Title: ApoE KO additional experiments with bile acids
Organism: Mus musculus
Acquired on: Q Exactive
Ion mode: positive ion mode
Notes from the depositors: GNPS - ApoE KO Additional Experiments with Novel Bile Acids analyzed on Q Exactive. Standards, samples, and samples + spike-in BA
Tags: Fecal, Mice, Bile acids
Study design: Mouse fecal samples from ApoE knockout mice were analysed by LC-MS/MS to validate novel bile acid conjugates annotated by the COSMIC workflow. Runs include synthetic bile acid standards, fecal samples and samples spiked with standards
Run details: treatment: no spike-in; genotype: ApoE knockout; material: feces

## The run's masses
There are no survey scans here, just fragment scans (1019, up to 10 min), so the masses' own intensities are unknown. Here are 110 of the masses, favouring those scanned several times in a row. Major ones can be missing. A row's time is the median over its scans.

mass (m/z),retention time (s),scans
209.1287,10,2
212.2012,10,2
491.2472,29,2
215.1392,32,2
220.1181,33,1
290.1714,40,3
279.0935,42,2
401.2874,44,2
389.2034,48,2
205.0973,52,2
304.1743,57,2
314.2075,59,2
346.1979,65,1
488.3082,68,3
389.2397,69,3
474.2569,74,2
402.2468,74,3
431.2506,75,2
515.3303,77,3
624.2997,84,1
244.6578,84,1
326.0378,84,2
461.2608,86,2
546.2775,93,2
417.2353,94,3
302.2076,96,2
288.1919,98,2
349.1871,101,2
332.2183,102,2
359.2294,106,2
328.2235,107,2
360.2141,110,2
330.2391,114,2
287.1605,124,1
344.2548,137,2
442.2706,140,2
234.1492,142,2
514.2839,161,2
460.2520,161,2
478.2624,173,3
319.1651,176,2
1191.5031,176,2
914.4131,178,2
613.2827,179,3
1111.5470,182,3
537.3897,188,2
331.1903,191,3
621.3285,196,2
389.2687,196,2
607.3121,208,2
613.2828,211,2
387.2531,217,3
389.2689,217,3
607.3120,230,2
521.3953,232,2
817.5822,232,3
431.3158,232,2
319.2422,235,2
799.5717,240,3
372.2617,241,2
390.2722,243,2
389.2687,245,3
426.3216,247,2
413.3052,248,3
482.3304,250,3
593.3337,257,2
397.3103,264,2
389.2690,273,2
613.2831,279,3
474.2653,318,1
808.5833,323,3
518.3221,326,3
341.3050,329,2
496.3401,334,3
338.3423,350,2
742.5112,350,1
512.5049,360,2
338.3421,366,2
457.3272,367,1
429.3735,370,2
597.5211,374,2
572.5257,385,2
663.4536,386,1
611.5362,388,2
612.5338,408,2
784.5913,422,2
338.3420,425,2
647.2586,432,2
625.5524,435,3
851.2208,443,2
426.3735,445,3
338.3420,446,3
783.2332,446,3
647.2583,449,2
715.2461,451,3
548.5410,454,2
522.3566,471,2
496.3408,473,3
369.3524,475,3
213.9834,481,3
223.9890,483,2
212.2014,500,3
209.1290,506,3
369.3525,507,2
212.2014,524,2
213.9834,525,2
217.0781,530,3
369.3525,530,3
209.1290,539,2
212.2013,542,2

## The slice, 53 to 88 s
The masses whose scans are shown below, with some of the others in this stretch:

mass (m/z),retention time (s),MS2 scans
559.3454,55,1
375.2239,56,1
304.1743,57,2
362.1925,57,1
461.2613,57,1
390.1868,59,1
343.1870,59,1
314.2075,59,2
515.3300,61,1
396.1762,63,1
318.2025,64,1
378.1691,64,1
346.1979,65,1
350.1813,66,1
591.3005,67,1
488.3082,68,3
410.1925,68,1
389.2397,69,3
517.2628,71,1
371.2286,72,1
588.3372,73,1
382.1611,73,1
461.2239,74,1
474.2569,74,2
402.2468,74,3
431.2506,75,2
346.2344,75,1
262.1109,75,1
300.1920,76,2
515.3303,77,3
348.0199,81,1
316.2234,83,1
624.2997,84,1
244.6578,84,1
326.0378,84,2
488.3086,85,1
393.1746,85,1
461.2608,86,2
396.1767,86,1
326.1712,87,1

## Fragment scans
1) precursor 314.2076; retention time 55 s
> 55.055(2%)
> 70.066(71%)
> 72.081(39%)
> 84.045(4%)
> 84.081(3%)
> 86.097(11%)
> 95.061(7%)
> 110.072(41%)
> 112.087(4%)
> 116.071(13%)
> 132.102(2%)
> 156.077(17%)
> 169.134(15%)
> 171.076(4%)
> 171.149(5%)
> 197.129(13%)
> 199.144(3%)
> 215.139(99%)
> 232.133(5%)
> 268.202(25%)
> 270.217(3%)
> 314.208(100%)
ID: Likely formula C15H27N3O4 ([M+H]+, ion C15H28N3O4+).
Annotated peaks: m/z 70.066 C4H8N+; m/z 72.081 C4H10N+; m/z 84.045 C4H6NO+; m/z 86.097 C5H12N+; m/z 95.061 C5H7N2+; m/z 110.072 C5H8N3+; m/z 112.087 C5H10N3+; m/z 116.071 C5H10NO2+; m/z 156.077 C6H10N3O2+; m/z 169.134 C9H17N2O+; m/z 171.149 C9H19N2O+; m/z 197.129 C10H17N2O2+; m/z 215.139 C10H19N2O3+ (loss of C5H9NO); m/z 232.133 C14H18NO2+; m/z 268.202 C14H26N3O2+ (loss of CH2O2); m/z 314.208 precursor
Candidates for C15H27N3O4 [M+H]+, with the chance of each: Val-Pro-Val, CC(C)C(N)C(=O)N1CCCC1C(=O)NC(C(=O)O)C(C)C (22%); Pro-Val-Val, CC(C)C(NC(=O)C(NC(=O)C1CCCN1)C(C)C)C(=O)O (8%); Val-Val-Pro, CC(C)C(N)C(=O)NC(C(=O)N1CCCC1C(=O)O)C(C)C (6%); none of these (64%)

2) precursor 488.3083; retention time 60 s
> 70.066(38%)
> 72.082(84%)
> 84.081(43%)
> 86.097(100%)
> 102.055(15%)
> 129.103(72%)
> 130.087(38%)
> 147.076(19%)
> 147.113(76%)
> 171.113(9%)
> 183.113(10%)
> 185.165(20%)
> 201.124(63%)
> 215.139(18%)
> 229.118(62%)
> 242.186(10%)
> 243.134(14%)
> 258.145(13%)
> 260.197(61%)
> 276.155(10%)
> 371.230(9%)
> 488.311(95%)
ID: Likely formula C22H41N5O7 ([M+H]+, ion C22H42N5O7+).
Annotated peaks: m/z 70.066 C4H8N+; m/z 72.082 C4H10N+; m/z 84.081 C5H10N+; m/z 86.097 C5H12N+; m/z 102.055 C4H8NO2+; m/z 129.103 C6H13N2O+; m/z 130.087 C6H12NO2+; m/z 147.076 C5H11N2O3+; m/z 147.113 C6H15N2O2+; m/z 171.113 C8H15N2O2+; m/z 183.113 C9H15N2O2+; m/z 185.165 C10H21N2O+; m/z 201.124 C9H17N2O3+; m/z 215.139 C10H19N2O3+; m/z 229.118 C10H17N2O4+; m/z 242.186 C12H24N3O2+; m/z 243.134 C11H19N2O4+; m/z 258.145 C11H20N3O4+; m/z 260.197 C12H26N3O3+; m/z 276.155 C11H22N3O5+; m/z 371.230 C17H31N4O5+; m/z 488.311 precursor

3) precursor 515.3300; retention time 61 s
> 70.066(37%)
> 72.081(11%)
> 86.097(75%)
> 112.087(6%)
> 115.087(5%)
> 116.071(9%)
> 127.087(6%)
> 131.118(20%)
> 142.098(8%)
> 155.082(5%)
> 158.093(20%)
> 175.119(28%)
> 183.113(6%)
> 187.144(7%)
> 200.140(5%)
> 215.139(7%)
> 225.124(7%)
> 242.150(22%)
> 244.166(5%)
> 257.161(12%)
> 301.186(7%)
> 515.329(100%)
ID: Best ion formula, uncertain: C22H43N8O6+.
Annotated peaks: m/z 70.066 C4H8N+; m/z 72.081 C4H10N+; m/z 86.097 C5H12N+; m/z 112.087 C5H10N3+; m/z 115.087 C5H11N2O+; m/z 116.071 C5H10NO2+; m/z 127.087 C6H11N2O+; m/z 131.118 C6H15N2O+; m/z 142.098 C6H12N3O+; m/z 155.082 C7H11N2O2+; m/z 158.093 C6H12N3O2+; m/z 175.119 C6H15N4O2+; m/z 183.113 C9H15N2O2+; m/z 187.144 C9H19N2O2+; m/z 200.140 C9H18N3O2+; m/z 215.139 C10H19N2O3+; m/z 225.124 C11H17N2O3+; m/z 242.150 C11H20N3O3+; m/z 244.166 C11H22N3O3+; m/z 257.161 C11H21N4O3+; m/z 515.329 precursor

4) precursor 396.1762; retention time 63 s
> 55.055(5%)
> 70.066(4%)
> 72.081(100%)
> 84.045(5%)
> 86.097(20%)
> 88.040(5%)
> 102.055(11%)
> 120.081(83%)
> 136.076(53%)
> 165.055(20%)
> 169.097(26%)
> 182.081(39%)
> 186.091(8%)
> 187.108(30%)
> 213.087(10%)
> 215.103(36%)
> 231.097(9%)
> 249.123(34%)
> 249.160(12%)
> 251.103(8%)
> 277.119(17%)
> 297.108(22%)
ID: Likely formula C18H25N3O7 ([M+H]+, ion C18H26N3O7+).
Annotated peaks: m/z 55.055 C4H7+; m/z 70.066 C4H8N+; m/z 72.081 C4H10N+; m/z 84.045 C4H6NO+; m/z 86.097 C5H12N+; m/z 88.040 C3H6NO2+; m/z 102.055 C4H8NO2+; m/z 120.081 C8H10N+; m/z 136.076 C8H10NO+; m/z 165.055 C9H9O3+; m/z 169.097 C8H13N2O2+; m/z 182.081 C9H12NO3+; m/z 186.091 C12H12NO+; m/z 187.108 C8H15N2O3+; m/z 213.087 C9H13N2O4+; m/z 215.103 C9H15N2O4+; m/z 231.097 C9H15N2O5+; m/z 249.123 C13H17N2O3+; m/z 249.160 C14H21N2O2+; m/z 251.103 C12H15N2O4+; m/z 277.119 C14H17N2O4+; m/z 297.108 C13H17N2O6+ (loss of C5H9NO)
Candidates for C18H25N3O7 [M+H]+, with the chance of each: Val-Asp-Tyr, CC(C)C(N)C(=O)NC(CC(=O)O)C(=O)NC(Cc1ccc(O)cc1)C(=O)O (49%); none of these (51%)

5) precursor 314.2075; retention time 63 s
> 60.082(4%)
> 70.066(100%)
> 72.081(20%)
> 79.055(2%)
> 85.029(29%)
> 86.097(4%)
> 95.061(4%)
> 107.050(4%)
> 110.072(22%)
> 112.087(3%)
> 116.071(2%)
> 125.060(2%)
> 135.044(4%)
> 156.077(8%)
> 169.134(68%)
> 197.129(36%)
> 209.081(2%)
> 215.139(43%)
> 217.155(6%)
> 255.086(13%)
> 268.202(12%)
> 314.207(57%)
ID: Likely formula C15H27N3O4 ([M+H]+, ion C15H28N3O4+).
Annotated peaks: m/z 70.066 C4H8N+; m/z 72.081 C4H10N+; m/z 85.029 C4H5O2+; m/z 110.072 C5H8N3+; m/z 156.077 C6H10N3O2+; m/z 169.134 C9H17N2O+; m/z 197.129 C10H17N2O2+; m/z 215.139 C10H19N2O3+ (loss of C5H9NO); m/z 217.155 C10H21N2O3+ (loss of C5H7NO); m/z 268.202 C14H26N3O2+ (loss of CH2O2); m/z 314.207 precursor
Candidates for C15H27N3O4 [M+H]+, with the chance of each: Val-Pro-Val, CC(C)C(N)C(=O)N1CCCC1C(=O)NC(C(=O)O)C(C)C (22%); Pro-Val-Val, CC(C)C(NC(=O)C(NC(=O)C1CCCN1)C(C)C)C(=O)O (8%); Val-Val-Pro, CC(C)C(N)C(=O)NC(C(=O)N1CCCC1C(=O)O)C(C)C (6%); none of these (64%)

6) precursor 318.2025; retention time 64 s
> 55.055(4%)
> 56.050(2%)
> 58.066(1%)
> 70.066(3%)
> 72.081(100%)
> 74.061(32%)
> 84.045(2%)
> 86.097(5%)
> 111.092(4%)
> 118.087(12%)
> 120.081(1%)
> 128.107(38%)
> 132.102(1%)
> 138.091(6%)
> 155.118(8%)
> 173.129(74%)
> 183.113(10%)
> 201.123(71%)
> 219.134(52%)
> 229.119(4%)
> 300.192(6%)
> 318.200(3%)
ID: Likely formula C14H27N3O5 ([M+H]+, ion C14H28N3O5+).
Annotated peaks: m/z 55.055 C4H7+; m/z 72.081 C4H10N+; m/z 74.061 C3H8NO+; m/z 86.097 C5H12N+; m/z 118.087 C5H12NO2+; m/z 128.107 C7H14NO+; m/z 138.091 C8H12NO+; m/z 155.118 C8H15N2O+; m/z 173.129 C8H17N2O2+; m/z 183.113 C9H15N2O2+; m/z 201.123 C9H17N2O3+; m/z 219.134 C9H19N2O4+ (loss of C5H9NO); m/z 229.119 C10H17N2O4+ (loss of C4H11NO); m/z 300.192 C14H26N3O4+ (loss of H2O); m/z 318.200 precursor
Candidates for C14H27N3O5 [M+H]+, with the chance of each: Val-Thr-Val, CC(C)C(N)C(=O)NC(C(=O)NC(C(=O)O)C(C)C)C(C)O (49%); none of these (51%)

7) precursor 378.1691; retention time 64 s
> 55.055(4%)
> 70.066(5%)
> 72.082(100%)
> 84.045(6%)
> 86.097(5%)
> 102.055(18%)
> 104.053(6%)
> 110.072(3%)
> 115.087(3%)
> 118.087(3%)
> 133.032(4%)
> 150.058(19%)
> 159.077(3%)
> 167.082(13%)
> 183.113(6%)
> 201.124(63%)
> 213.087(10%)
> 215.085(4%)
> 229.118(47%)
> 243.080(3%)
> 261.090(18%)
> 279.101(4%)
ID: Likely formula C15H27N3O6S ([M+H]+, ion C15H28N3O6S+).
Annotated peaks: m/z 70.066 C4H8N+; m/z 72.082 C4H10N+; m/z 84.045 C4H6NO+; m/z 86.097 C5H12N+; m/z 102.055 C4H8NO2+; m/z 104.053 C4H10NS+; m/z 133.032 C5H9O2S+; m/z 150.058 C5H12NO2S+; m/z 167.082 C8H11N2O2+; m/z 183.113 C9H15N2O2+; m/z 201.124 C9H17N2O3+; m/z 213.087 C9H13N2O4+; m/z 215.085 C9H15N2O2S+; m/z 229.118 C10H17N2O4+; m/z 261.090 C10H17N2O4S+
Candidates for C15H27N3O6S [M+H]+, with the chance of each: Val-Glu-Met, CSCCC(NC(=O)C(CCC(=O)O)NC(=O)C(N)C(C)C)C(=O)O (50%); none of these (50%)

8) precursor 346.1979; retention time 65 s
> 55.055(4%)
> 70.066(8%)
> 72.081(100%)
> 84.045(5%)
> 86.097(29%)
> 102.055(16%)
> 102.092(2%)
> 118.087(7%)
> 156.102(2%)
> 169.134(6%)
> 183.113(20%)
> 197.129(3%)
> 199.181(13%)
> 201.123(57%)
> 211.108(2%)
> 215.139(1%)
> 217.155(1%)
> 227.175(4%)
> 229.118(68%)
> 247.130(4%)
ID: Likely formula C15H27N3O6 ([M+H]+, ion C15H28N3O6+).
Annotated peaks: m/z 70.066 C4H8N+; m/z 72.081 C4H10N+; m/z 84.045 C4H6NO+; m/z 86.097 C5H12N+; m/z 102.055 C4H8NO2+; m/z 118.087 C5H12NO2+; m/z 169.134 C9H17N2O+; m/z 183.113 C9H15N2O2+; m/z 199.181 C11H23N2O+; m/z 201.123 C9H17N2O3+; m/z 227.175 C12H23N2O2+; m/z 229.118 C10H17N2O4+

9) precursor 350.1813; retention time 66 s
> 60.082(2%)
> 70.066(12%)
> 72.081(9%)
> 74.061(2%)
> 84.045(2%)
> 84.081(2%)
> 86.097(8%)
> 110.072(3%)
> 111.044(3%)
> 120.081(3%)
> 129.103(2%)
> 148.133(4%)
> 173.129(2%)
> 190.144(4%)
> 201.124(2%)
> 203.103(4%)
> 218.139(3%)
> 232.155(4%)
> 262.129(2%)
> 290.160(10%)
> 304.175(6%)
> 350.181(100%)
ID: Best ion formula, uncertain: C15H28NO8+.
Annotated peaks: m/z 60.082 C3H10N+; m/z 70.066 C4H8N+; m/z 72.081 C4H10N+; m/z 74.061 C3H8NO+; m/z 84.045 C4H6NO+; m/z 84.081 C5H10N+; m/z 86.097 C5H12N+; m/z 111.044 C6H7O2+; m/z 120.081 C8H10N+; m/z 148.133 C7H18NO2+; m/z 190.144 C9H20NO3+; m/z 218.139 C10H20NO4+; m/z 232.155 C11H22NO4+; m/z 262.129 C11H20NO6+ (loss of C4H8O2); m/z 290.160 C13H24NO6+ (loss of C2H4O2); m/z 304.175 C14H26NO6+ (loss of CH2O2); m/z 350.181 precursor

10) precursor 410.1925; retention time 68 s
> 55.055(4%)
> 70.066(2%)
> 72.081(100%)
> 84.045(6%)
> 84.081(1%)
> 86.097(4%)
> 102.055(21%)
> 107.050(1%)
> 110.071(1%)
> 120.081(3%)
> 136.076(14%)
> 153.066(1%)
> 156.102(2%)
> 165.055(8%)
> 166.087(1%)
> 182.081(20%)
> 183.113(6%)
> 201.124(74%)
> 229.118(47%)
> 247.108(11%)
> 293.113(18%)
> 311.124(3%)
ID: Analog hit: Glu-Val-Phe | CC(C)C(NC(=O)C(N)CCC(=O)O)C(=O)NC(Cc1ccccc1)C(=O)O | [M+H]+ | delta +15.9949 | +O. Likely C19H27N3O7, observed as [M+H]+. The link is tentative.
Annotated peaks: m/z 55.055 C4H7+; m/z 72.081 C4H10N+; m/z 84.045 C4H6NO+; m/z 102.055 C4H8NO2+; m/z 120.081 C8H10N+; m/z 136.076 C8H10NO+; m/z 156.102 C8H14NO2+; m/z 165.055 C9H9O3+; m/z 166.087 C9H12NO2+; m/z 182.081 C9H12NO3+; m/z 183.113 C9H15N2O2+; m/z 201.124 C9H17N2O3+; m/z 229.118 C10H17N2O4+

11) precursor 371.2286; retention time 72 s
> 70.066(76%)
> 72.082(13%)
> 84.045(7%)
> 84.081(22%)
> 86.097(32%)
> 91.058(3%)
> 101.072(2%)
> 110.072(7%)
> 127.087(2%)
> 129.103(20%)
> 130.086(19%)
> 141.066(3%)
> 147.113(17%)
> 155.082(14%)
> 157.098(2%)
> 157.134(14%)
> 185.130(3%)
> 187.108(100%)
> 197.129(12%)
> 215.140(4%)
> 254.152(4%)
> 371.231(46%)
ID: The ion is C17H31N4O5+. Another ion of the same compound would help confirm this.
Annotated peaks: m/z 70.066 C4H8N+; m/z 72.082 C4H10N+; m/z 84.045 C4H6NO+; m/z 84.081 C5H10N+; m/z 86.097 C5H12N+; m/z 110.072 C5H8N3+; m/z 129.103 C6H13N2O+; m/z 130.086 C6H12NO2+; m/z 147.113 C6H15N2O2+; m/z 155.082 C7H11N2O2+; m/z 157.134 C8H17N2O+; m/z 187.108 C8H15N2O3+; m/z 197.129 C10H17N2O2+; m/z 215.140 C10H19N2O3+; m/z 371.231 precursor

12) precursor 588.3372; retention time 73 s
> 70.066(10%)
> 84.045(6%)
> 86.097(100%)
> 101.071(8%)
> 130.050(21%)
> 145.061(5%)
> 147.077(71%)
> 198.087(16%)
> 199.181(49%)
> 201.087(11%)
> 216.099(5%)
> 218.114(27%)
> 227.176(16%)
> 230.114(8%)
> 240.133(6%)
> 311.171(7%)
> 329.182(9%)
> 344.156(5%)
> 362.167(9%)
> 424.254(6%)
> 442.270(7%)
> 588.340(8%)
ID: Likely formula C25H45N7O9 ([M+H]+, ion C25H46N7O9+).
Annotated peaks: m/z 70.066 C4H8N+; m/z 84.045 C4H6NO+; m/z 86.097 C5H12N+; m/z 101.071 C4H9N2O+; m/z 130.050 C5H8NO3+; m/z 145.061 C5H9N2O3+; m/z 147.077 C5H11N2O3+; m/z 198.087 C8H12N3O3+; m/z 199.181 C11H23N2O+; m/z 201.087 C8H13N2O4+; m/z 218.114 C8H16N3O4+; m/z 227.176 C12H23N2O2+; m/z 344.156 C13H22N5O6+; m/z 362.167 C13H24N5O7+; m/z 424.254 C19H38NO9+; m/z 588.340 precursor

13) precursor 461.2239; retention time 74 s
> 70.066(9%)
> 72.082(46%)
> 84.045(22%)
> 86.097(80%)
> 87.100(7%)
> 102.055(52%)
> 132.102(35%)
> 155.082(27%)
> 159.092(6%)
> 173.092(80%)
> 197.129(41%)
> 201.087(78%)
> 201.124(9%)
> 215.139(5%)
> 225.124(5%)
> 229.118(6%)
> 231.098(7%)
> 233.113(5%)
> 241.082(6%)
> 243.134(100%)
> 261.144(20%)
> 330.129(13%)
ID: Likely formula C19H32N4O9 ([M+H]+, ion C19H33N4O9+).
Annotated peaks: m/z 70.066 C4H8N+; m/z 72.082 C4H10N+; m/z 84.045 C4H6NO+; m/z 86.097 C5H12N+; m/z 102.055 C4H8NO2+; m/z 132.102 C6H14NO2+; m/z 155.082 C7H11N2O2+; m/z 159.092 C10H11N2+; m/z 173.092 C7H13N2O3+; m/z 197.129 C10H17N2O2+; m/z 201.087 C8H13N2O4+; m/z 201.124 C9H17N2O3+; m/z 215.139 C10H19N2O3+; m/z 225.124 C11H17N2O3+; m/z 229.118 C10H17N2O4+; m/z 231.098 C9H15N2O5+; m/z 233.113 C9H17N2O5+; m/z 241.082 C10H13N2O5+; m/z 243.134 C11H19N2O4+; m/z 261.144 C11H21N2O5+; m/z 330.129 C13H20N3O7+

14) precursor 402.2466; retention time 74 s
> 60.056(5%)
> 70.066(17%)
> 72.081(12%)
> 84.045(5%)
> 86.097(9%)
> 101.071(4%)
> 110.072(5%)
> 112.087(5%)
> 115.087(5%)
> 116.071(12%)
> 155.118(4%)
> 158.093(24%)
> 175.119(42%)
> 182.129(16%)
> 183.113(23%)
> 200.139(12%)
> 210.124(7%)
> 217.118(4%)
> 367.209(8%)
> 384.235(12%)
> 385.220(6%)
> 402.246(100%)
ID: Tentatively glutaminylvalylarginine, CC(C)C(NC(=O)C(N)CCC(N)=O)C(=O)NC(CCCN=C(N)N)C(=O)O or a related isomer (C16H31N7O5, [M+H]+).
Annotated peaks: m/z 70.066 C4H8N+; m/z 72.081 C4H10N+; m/z 84.045 C4H6NO+; m/z 86.097 C5H12N+; m/z 101.071 C4H9N2O+; m/z 110.072 C5H8N3+; m/z 112.087 C5H10N3+; m/z 115.087 C5H11N2O+; m/z 116.071 C5H10NO2+; m/z 155.118 C8H15N2O+; m/z 158.093 C6H12N3O2+; m/z 175.119 C6H15N4O2+; m/z 182.129 C9H16N3O+; m/z 183.113 C9H15N2O2+; m/z 200.139 C9H18N3O2+; m/z 210.124 C10H16N3O2+; m/z 217.118 C9H17N2O4+; m/z 367.209 C16H27N6O4+ (loss of H2O + NH3); m/z 384.235 C16H30N7O4+ (loss of H2O); m/z 385.220 C16H29N6O5+ (loss of NH3); m/z 402.246 precursor

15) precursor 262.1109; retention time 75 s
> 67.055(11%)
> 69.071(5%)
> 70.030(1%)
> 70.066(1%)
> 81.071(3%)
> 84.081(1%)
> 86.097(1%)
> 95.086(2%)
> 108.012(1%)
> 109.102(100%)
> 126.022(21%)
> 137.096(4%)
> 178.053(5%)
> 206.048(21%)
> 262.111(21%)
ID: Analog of FA 9:2; mass difference +107.0041, +C2H5NO2S. Formula C11H19NO4S, [M+H]+. The link is tentative.
Annotated peaks: m/z 67.055 C5H7+; m/z 69.071 C5H9+; m/z 81.071 C6H9+; m/z 95.086 C7H11+; m/z 109.102 C8H13+; m/z 137.096 C9H13O+; m/z 178.053 C6H12NO3S+ (loss of C5H8O); m/z 206.048 C7H12NO4S+ (loss of C4H8); m/z 262.111 precursor

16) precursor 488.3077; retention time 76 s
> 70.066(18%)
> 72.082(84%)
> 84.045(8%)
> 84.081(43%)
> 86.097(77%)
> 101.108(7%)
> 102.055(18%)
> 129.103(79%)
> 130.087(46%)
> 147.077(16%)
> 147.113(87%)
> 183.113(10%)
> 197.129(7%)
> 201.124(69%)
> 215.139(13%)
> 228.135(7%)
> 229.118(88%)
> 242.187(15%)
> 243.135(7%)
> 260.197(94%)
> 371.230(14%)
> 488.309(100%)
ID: Likely formula C22H41N5O7 ([M+H]+, ion C22H42N5O7+).
Annotated peaks: m/z 70.066 C4H8N+; m/z 72.082 C4H10N+; m/z 84.045 C4H6NO+; m/z 84.081 C5H10N+; m/z 86.097 C5H12N+; m/z 101.108 C5H13N2+; m/z 102.055 C4H8NO2+; m/z 129.103 C6H13N2O+; m/z 130.087 C6H12NO2+; m/z 147.077 C5H11N2O3+; m/z 147.113 C6H15N2O2+; m/z 183.113 C9H15N2O2+; m/z 197.129 C10H17N2O2+; m/z 201.124 C9H17N2O3+; m/z 215.139 C10H19N2O3+; m/z 228.135 C10H18N3O3+; m/z 229.118 C10H17N2O4+; m/z 242.187 C12H24N3O2+; m/z 260.197 C12H26N3O3+; m/z 371.230 C17H31N4O5+; m/z 488.309 precursor

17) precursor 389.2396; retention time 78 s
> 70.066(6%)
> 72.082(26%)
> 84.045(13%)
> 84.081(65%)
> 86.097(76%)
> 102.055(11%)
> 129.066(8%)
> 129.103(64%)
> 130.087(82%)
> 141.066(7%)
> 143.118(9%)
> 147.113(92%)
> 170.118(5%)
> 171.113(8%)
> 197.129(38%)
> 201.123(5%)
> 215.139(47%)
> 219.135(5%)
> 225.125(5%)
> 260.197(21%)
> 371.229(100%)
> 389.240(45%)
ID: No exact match. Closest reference: glutaminylleucyllysine, CC(C)CC(NC(=O)C(N)CCC(N)=O)C(=O)NC(CCCCN)C(=O)O ([M+H]+ 388.2554), shifted by +0.9840 (+O -HN). Likely C17H32N4O6, observed as [M+H]+. Probably NH replaced by O (such as amide to acid); the site is not known. The link is tentative.
Annotated peaks: m/z 70.066 C4H8N+; m/z 72.082 C4H10N+; m/z 84.045 C4H6NO+; m/z 84.081 C5H10N+; m/z 86.097 C5H12N+; m/z 102.055 C4H8NO2+; m/z 129.066 C5H9N2O2+; m/z 129.103 C6H13N2O+; m/z 130.087 C6H12NO2+; m/z 141.066 C6H9N2O2+; m/z 147.113 C6H15N2O2+; m/z 170.118 C9H16NO2+; m/z 197.129 C10H17N2O2+; m/z 215.139 C10H19N2O3+; m/z 260.197 C12H26N3O3+; m/z 371.229 C17H31N4O5+ (loss of H2O); m/z 389.240 precursor

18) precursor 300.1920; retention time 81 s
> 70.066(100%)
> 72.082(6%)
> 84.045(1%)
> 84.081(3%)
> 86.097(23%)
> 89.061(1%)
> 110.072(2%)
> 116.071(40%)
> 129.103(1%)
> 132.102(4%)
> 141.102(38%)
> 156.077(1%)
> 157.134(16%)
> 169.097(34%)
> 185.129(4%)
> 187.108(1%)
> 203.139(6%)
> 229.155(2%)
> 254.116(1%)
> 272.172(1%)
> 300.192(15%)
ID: Likely formula C14H25N3O4 ([M+H]+, ion C14H26N3O4+). Class: Carboxylic acids and derivatives.
Annotated peaks: m/z 70.066 C4H8N+; m/z 72.082 C4H10N+; m/z 86.097 C5H12N+; m/z 116.071 C5H10NO2+; m/z 141.102 C7H13N2O+; m/z 157.134 C8H17N2O+; m/z 169.097 C8H13N2O2+; m/z 203.139 C9H19N2O3+ (loss of C5H7NO); m/z 300.192 precursor
Candidates for C14H25N3O4 [M+H]+, with the chance of each: Ala-Ile-Pro, CCC(C)C(NC(=O)C(C)N)C(=O)N1CCCC1C(=O)O (21%); Ala-Leu-Pro, CC(C)CC(NC(=O)C(C)N)C(=O)N1CCCC1C(=O)O (7%); none of these (72%)

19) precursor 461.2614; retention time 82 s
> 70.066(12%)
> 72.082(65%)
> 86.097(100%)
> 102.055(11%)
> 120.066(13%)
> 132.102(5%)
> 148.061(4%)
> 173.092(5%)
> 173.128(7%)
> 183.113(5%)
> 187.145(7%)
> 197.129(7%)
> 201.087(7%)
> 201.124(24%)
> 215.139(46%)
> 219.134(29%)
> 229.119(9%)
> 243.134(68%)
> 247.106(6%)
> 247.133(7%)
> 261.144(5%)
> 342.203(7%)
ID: Likely formula C20H36N4O8 ([M+H]+, ion C20H37N4O8+). Class: Polypeptides.
Annotated peaks: m/z 70.066 C4H8N+; m/z 72.082 C4H10N+; m/z 86.097 C5H12N+; m/z 102.055 C4H8NO2+; m/z 120.066 C4H10NO3+; m/z 132.102 C6H14NO2+; m/z 148.061 C5H10NO4+; m/z 173.092 C7H13N2O3+; m/z 173.128 C8H17N2O2+; m/z 183.113 C9H15N2O2+; m/z 187.145 C9H19N2O2+; m/z 197.129 C10H17N2O2+; m/z 201.087 C8H13N2O4+; m/z 201.124 C9H17N2O3+; m/z 215.139 C10H19N2O3+; m/z 219.134 C9H19N2O4+; m/z 229.119 C10H17N2O4+; m/z 243.134 C11H19N2O4+; m/z 247.133 C15H19O3+; m/z 261.144 C11H21N2O5+; m/z 342.203 C16H28N3O5+

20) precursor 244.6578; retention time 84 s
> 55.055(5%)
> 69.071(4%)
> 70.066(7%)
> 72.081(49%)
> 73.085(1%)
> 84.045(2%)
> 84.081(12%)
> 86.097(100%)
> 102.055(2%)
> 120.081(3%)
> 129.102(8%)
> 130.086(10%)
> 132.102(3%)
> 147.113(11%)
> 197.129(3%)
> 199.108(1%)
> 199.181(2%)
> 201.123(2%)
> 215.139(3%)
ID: No confident match or formula.

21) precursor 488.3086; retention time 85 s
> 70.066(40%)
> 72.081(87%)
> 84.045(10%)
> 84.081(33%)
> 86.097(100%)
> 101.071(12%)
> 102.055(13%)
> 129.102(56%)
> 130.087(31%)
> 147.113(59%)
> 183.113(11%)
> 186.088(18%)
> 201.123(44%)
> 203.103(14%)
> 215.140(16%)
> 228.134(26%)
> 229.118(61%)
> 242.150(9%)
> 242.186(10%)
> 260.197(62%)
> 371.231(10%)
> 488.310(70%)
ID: Likely formula C22H41N5O7 ([M+H]+, ion C22H42N5O7+). Class: Polypeptides.
Annotated peaks: m/z 70.066 C4H8N+; m/z 72.081 C4H10N+; m/z 84.045 C4H6NO+; m/z 84.081 C5H10N+; m/z 86.097 C5H12N+; m/z 101.071 C4H9N2O+; m/z 102.055 C4H8NO2+; m/z 129.102 C6H13N2O+; m/z 130.087 C6H12NO2+; m/z 147.113 C6H15N2O2+; m/z 183.113 C9H15N2O2+; m/z 186.088 C7H12N3O3+; m/z 201.123 C9H17N2O3+; m/z 203.103 C8H15N2O4+; m/z 215.140 C10H19N2O3+; m/z 228.134 C10H18N3O3+; m/z 229.118 C10H17N2O4+; m/z 242.150 C11H20N3O3+; m/z 242.186 C12H24N3O2+; m/z 260.197 C12H26N3O3+; m/z 488.310 precursor

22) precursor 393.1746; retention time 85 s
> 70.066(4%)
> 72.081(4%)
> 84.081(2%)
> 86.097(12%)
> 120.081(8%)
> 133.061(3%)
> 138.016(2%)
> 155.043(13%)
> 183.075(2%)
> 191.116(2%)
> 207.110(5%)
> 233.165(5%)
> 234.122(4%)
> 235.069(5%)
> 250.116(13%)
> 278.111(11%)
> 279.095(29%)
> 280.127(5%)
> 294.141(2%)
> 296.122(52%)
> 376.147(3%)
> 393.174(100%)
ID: Likely formula C16H26N4O6 ([M+Na]+, ion C16H26N4NaO6+).
Annotated peaks: m/z 70.066 C4H8N+; m/z 72.081 C4H10N+; m/z 86.097 C5H12N+; m/z 120.081 C8H10N+; m/z 133.061 C4H9N2O3+; m/z 138.016 C4H5NNaO3+; m/z 155.043 C4H8N2NaO3+; m/z 191.116 C9H16N2NaO+; m/z 207.110 C9H16N2NaO2+; m/z 233.165 C14H21N2O+; m/z 234.122 C10H17N3NaO2+; m/z 235.069 C9H12N2NaO4+; m/z 250.116 C10H17N3NaO3+; m/z 278.111 C11H17N3NaO4+; m/z 279.095 C11H16N2NaO5+; m/z 280.127 C11H19N3NaO4+; m/z 296.122 C11H19N3NaO5+ (loss of C5H7NO); m/z 376.147 C16H23N3NaO6+ (loss of NH3); m/z 393.174 precursor

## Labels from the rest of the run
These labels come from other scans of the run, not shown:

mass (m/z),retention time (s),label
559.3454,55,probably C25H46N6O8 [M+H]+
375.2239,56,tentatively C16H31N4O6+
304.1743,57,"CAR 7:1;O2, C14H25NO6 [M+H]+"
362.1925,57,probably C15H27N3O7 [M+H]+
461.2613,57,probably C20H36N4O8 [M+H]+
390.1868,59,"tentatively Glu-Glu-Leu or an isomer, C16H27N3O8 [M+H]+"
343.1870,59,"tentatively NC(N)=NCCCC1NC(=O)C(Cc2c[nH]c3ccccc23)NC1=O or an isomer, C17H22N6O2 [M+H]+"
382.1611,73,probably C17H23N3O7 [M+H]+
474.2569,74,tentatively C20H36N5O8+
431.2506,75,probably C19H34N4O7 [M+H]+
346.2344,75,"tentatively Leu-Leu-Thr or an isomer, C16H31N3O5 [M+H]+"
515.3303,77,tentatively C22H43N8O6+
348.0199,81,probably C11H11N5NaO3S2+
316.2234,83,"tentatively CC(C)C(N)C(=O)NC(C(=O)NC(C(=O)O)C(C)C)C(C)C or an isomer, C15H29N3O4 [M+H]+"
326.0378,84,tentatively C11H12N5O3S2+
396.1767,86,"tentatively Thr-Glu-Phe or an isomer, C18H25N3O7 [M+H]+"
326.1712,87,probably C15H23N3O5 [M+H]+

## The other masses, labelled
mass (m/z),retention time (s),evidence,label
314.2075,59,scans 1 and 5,probably C15H27N3O4 [M+H]+
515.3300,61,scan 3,tentatively C22H43N8O6+
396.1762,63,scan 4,probably C18H25N3O7 [M+H]+
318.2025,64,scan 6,probably C14H27N3O5 [M+H]+
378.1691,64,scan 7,probably C15H27N3O6S [M+H]+
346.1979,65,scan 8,probably C15H27N3O6 [M+H]+
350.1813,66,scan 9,tentatively C15H28NO8+
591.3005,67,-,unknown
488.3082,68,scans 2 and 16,probably C22H41N5O7 [M+H]+
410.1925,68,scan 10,probably C19H27N3O7 [M+H]+
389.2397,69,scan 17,probably C17H32N4O6 [M+H]+
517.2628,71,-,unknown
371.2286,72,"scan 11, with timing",probably [M+H-H2O]+ of the molecule that gives 389.2397 (C17H32N4O6)
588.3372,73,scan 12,probably C25H45N7O9 [M+H]+
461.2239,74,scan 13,probably C19H32N4O9 [M+H]+
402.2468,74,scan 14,"tentatively glutaminylvalylarginine or an isomer, C16H31N7O5 [M+H]+"
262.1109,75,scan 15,probably C11H19NO4S [M+H]+
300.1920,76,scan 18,probably C14H25N3O4 [M+H]+
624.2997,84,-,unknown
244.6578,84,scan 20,unknown
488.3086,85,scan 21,probably C22H41N5O7 [M+H]+
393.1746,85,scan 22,probably C16H26N4O6 [M+Na]+
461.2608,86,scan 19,probably C20H36N4O8 [M+H]+

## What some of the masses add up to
- At 69 s, 2 masses probably come from one molecule, C17H32N4O6: 389.2397 [M+H]+ and 371.2286 [M+H-H2O]+.